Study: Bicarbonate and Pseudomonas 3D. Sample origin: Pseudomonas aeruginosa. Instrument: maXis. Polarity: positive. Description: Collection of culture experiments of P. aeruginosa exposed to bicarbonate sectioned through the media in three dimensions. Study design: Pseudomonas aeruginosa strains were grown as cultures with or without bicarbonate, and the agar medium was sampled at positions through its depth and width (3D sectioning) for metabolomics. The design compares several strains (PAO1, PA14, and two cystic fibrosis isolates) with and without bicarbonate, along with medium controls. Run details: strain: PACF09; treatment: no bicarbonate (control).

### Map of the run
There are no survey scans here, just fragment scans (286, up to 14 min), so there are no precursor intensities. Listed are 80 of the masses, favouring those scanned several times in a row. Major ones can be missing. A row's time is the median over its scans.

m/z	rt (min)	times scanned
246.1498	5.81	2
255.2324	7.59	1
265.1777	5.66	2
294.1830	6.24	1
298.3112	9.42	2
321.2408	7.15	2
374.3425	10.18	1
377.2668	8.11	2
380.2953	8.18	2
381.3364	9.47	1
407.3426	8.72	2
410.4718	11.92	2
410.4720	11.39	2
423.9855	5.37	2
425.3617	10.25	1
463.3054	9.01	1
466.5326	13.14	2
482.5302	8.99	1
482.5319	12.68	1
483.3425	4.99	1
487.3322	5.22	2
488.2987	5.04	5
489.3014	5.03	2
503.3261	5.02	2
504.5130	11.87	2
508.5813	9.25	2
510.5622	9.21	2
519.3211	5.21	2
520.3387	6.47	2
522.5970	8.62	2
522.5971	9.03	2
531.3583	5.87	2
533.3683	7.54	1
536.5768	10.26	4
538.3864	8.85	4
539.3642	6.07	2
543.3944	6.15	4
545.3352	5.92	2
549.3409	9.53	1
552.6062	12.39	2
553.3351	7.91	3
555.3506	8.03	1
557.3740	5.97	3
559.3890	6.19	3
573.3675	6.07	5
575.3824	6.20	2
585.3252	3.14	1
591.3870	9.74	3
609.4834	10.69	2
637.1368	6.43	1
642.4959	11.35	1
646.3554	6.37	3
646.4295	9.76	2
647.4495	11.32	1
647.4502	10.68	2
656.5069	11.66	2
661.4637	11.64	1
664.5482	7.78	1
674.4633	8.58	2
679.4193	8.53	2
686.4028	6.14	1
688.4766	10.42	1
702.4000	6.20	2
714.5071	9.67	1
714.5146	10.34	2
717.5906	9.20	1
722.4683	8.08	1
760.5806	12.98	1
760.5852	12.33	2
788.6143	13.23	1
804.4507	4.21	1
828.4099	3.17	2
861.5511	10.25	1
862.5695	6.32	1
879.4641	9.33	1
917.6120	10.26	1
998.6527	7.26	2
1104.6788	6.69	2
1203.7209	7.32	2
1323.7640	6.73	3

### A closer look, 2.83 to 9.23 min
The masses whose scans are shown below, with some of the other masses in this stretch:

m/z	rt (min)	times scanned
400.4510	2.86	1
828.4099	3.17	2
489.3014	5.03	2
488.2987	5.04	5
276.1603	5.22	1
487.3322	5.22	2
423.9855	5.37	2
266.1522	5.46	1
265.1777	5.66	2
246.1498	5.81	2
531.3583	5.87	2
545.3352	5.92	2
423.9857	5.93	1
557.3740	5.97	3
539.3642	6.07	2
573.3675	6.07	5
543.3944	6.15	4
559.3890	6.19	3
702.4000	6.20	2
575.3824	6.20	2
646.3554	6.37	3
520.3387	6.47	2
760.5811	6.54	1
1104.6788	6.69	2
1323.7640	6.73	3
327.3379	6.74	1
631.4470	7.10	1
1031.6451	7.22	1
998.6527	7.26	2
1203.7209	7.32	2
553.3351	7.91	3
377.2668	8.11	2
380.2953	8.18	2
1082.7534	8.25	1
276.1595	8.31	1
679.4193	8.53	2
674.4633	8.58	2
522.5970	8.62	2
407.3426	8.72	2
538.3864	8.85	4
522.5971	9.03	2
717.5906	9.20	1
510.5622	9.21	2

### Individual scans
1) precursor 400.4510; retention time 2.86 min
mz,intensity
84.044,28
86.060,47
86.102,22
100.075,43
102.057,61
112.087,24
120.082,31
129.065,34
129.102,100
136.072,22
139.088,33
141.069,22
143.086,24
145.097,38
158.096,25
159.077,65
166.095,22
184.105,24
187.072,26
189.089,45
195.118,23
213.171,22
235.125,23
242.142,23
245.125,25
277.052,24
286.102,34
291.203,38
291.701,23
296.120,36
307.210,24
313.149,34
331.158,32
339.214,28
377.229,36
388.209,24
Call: Small ions: 158.096 C11H12N+, 143.086 C11H11+, 86.060 C4H8NO+. No formula scored well. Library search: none.

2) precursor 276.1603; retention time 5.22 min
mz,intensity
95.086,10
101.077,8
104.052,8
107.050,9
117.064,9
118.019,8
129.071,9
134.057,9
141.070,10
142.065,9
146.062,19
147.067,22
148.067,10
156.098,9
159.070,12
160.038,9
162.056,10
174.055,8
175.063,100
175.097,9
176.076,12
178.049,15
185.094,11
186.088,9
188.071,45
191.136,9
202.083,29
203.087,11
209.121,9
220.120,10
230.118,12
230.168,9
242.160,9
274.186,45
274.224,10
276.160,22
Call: Precursor loses C2H6O to 230.118. Likely formula C16H21NO3 ([M+H]+, ion C16H22NO3+).

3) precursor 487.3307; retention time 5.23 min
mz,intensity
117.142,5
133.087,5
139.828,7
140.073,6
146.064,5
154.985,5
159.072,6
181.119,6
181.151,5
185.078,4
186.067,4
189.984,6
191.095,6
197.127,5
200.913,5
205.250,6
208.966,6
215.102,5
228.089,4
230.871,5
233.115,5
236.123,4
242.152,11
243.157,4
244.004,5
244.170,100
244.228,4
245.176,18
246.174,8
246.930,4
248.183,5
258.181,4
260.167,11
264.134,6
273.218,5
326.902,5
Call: Tentative composition C32H43N2O2+. This scan alone may not settle the call.

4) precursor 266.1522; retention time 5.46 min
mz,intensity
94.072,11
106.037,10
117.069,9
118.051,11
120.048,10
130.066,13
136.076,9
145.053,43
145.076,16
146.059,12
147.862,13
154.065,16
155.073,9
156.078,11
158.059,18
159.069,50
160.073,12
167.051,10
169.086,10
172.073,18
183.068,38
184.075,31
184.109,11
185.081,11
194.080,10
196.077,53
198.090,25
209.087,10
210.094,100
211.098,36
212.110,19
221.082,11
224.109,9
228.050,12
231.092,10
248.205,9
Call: Precursor loses C5H8 to 198.090. Small ions: 136.076 C8H10NO+. No formula scored well. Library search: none.

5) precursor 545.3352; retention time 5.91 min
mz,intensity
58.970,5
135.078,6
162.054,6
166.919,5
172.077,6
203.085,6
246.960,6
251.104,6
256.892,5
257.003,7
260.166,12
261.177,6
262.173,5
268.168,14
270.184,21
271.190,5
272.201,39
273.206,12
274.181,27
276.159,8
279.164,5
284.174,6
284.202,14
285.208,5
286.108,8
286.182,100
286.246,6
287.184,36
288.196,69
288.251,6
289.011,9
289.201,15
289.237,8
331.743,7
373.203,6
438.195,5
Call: Tentative formulas, best first: C27H50N2O7P+, score 0.11. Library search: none.

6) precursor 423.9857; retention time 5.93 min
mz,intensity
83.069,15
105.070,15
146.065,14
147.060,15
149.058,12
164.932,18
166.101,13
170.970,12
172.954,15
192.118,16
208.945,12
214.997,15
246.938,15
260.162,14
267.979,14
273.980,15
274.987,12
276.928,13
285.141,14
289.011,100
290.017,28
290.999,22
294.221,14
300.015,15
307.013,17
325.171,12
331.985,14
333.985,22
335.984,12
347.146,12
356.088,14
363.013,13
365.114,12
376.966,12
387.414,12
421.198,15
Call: Small ions: 105.070 C8H9+. No formula scored well. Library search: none.

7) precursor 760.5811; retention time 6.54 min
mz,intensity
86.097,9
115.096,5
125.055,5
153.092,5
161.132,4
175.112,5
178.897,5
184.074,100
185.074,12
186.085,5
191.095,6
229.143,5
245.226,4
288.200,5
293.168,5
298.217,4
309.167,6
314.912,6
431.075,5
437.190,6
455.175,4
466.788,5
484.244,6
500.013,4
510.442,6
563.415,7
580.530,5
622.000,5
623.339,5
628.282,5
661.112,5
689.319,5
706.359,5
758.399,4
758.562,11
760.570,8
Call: PC 34:1, C42H82NO8P, [M+H]+; phosphatidylcholine by its class-specific fragments.

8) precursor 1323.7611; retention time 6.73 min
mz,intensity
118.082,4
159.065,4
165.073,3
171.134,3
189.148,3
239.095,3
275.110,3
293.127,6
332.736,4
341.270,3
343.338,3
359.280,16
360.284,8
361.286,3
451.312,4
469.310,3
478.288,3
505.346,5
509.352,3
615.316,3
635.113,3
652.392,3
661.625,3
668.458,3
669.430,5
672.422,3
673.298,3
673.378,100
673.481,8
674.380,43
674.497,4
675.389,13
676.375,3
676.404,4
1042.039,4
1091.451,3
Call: Tentative composition C64H116NaO26+. Another ion of the same compound would help confirm this. Some main peaks are unassigned, so the spectrum may be mixed.

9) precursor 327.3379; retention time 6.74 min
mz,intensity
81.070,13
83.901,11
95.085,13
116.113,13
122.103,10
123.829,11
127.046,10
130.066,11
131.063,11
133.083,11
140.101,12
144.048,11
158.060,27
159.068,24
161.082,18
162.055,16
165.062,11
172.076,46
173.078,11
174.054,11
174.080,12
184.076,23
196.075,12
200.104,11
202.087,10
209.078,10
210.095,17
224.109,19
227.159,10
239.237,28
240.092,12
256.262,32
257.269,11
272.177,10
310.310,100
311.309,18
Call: Precursor loses NH3 to 310.310. Likely formula C20H42N2O ([M+H]+, ion C20H43N2O+).

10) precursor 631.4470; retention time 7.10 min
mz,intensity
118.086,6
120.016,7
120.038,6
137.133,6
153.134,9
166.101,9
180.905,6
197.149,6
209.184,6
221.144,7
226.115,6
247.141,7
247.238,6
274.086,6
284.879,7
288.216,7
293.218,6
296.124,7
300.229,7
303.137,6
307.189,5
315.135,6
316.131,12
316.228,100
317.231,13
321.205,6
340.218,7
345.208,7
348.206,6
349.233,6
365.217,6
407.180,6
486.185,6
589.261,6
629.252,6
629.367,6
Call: Tentative composition C40H59N2O4+.

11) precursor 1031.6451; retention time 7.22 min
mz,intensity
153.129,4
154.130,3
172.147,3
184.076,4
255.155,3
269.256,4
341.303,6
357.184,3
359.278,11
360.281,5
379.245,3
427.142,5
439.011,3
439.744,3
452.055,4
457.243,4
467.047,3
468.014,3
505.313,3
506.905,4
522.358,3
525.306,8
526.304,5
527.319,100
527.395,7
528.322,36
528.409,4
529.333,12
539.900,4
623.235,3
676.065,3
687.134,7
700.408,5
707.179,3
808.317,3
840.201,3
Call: Tentative composition C52H96NaO18+. Another ion of the same compound would help confirm this. Some main peaks are unassigned, so the spectrum may be mixed.

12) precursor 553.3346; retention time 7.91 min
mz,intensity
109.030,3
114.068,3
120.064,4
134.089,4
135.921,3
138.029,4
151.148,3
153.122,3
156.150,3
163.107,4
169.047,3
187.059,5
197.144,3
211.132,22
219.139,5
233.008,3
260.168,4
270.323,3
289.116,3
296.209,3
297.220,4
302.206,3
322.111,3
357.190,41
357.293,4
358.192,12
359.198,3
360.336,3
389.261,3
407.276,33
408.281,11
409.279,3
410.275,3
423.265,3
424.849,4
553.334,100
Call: Likely formula C28H50O9 ([M+Na]+, ion C28H50NaO9+).
Candidates for C28H50O9 [M+Na]+, with the chance of each:
- CCCCCCC=CCC(CC(=O)OC(CCCCCCC)CC(=O)O)OC1OC(C)C(O)C(O)C1O: 12%
- CCCCCCCC=CC(CC(=O)O)OC(=O)CC(CCCCCCC)OC1OC(C)C(O)C(O)C1O (in silico): 11%
- none of these: 77%

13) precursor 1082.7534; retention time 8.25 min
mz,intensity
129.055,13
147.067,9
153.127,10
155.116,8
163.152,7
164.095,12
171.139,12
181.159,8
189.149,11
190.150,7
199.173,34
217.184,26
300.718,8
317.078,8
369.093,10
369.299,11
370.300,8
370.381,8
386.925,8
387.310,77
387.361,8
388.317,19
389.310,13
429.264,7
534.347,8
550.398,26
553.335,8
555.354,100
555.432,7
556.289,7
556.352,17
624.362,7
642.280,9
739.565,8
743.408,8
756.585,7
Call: Ion formula C56H108NO18+; adduct and structure open. Likely class: Fatty Acyls. Another ion of the same compound would help confirm this.

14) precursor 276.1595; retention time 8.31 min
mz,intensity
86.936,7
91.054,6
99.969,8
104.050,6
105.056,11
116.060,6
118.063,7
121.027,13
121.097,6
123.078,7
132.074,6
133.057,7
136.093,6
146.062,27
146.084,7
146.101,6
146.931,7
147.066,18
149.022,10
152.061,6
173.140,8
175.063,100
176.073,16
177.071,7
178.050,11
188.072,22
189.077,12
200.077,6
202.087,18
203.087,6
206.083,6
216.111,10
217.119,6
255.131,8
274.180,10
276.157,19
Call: Likely formula C16H21NO3 ([M+H]+, ion C16H22NO3+).

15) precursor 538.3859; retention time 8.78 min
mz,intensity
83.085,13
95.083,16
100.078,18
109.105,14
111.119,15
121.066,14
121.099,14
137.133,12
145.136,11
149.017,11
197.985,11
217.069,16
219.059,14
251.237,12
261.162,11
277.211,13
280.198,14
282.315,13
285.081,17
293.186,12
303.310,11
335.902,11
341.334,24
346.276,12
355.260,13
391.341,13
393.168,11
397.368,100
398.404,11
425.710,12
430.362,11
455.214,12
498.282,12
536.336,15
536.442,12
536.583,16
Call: LPE 22:0, C27H56NO7P, [M+H]+; lysophosphatidylethanolamine by its class-specific fragments. Branching and the place of the chain on the backbone are not determined.

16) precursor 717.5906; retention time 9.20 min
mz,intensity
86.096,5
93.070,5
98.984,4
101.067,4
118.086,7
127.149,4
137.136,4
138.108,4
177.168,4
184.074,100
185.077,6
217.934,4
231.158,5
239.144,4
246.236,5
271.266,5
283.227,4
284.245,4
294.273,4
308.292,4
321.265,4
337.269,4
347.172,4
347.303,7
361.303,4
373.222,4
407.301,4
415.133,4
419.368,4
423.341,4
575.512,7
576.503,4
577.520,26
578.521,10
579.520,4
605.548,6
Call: sphingomyelin; SM 35:1;O2; C40H81N2O6P; [M+H]+.

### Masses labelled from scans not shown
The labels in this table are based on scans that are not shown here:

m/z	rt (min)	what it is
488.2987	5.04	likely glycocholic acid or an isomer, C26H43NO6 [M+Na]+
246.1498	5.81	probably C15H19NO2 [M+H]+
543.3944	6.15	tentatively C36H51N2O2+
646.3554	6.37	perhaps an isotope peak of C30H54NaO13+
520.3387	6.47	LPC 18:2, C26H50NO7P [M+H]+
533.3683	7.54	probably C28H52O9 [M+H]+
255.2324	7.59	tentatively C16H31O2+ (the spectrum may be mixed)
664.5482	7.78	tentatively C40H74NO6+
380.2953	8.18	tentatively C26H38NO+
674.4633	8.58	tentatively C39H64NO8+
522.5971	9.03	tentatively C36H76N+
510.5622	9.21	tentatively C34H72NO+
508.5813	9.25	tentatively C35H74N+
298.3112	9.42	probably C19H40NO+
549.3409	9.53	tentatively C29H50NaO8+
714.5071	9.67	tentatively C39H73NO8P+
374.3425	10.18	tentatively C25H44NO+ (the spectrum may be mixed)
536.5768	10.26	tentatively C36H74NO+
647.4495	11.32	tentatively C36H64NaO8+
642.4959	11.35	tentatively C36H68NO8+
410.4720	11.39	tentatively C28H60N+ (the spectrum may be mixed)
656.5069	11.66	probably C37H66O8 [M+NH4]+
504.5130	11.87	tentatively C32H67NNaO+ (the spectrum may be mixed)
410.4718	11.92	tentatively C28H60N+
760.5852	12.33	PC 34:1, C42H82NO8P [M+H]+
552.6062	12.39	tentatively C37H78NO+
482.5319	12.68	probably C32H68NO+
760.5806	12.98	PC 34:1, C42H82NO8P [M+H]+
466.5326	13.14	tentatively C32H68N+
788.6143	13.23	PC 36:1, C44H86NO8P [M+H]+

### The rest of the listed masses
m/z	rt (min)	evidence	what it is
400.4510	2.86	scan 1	not assigned
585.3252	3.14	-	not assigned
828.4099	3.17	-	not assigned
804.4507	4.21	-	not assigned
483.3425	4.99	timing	probably [M+NH4]+ of the molecule that gives 488.2987 (likely glycocholic acid or an isomer)
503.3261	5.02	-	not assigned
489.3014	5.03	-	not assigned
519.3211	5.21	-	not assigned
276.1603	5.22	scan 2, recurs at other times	probably C16H21NO3 [M+H]+ (perhaps background, or a peak's tail)
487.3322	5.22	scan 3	tentatively C32H43N2O2+
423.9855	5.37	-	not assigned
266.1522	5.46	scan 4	not assigned
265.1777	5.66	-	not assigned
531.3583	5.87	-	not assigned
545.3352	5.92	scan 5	not assigned
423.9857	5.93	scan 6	not assigned
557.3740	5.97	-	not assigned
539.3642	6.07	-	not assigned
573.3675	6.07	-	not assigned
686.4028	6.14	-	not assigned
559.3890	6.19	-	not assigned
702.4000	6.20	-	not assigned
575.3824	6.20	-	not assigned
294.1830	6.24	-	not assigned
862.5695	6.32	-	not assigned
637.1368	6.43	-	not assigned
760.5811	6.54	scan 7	PC 34:1, C42H82NO8P [M+H]+
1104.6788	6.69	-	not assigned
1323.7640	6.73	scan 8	tentatively C64H116NaO26+ (the spectrum may be mixed)
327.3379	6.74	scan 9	probably C20H42N2O [M+H]+
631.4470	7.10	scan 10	tentatively C40H59N2O4+
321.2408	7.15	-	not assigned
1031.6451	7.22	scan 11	tentatively C52H96NaO18+ (the spectrum may be mixed)
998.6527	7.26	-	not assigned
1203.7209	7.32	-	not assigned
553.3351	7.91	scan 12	probably C28H50O9 [M+Na]+
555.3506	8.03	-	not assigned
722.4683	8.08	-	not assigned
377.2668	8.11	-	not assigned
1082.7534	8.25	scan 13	probably C56H108NO18+
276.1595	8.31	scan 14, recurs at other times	probably C16H21NO3 [M+H]+ (perhaps background, or a peak's tail)
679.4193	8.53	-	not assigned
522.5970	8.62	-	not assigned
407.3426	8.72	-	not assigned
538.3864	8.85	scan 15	LPE 22:0, C27H56NO7P [M+H]+
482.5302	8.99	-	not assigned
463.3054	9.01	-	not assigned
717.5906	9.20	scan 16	SM 35:1;O2, C40H81N2O6P [M+H]+
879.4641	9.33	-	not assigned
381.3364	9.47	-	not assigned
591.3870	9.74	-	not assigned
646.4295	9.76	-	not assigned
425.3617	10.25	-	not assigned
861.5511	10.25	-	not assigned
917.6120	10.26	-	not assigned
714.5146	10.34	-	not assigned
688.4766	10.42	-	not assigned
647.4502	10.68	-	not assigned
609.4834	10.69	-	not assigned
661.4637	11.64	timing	probably [M+Na]+ of the molecule that gives 656.5069 (C37H66O8)

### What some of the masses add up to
- At 5.04 min, 2 masses probably come from one molecule, likely glycocholic acid or an isomer (C26H43NO6): 488.2987 [M+Na]+ and 483.3425 [M+NH4]+.
- At 11.66 min, 2 masses probably come from one molecule, C37H66O8: 656.5069 [M+NH4]+ and 661.4637 [M+Na]+.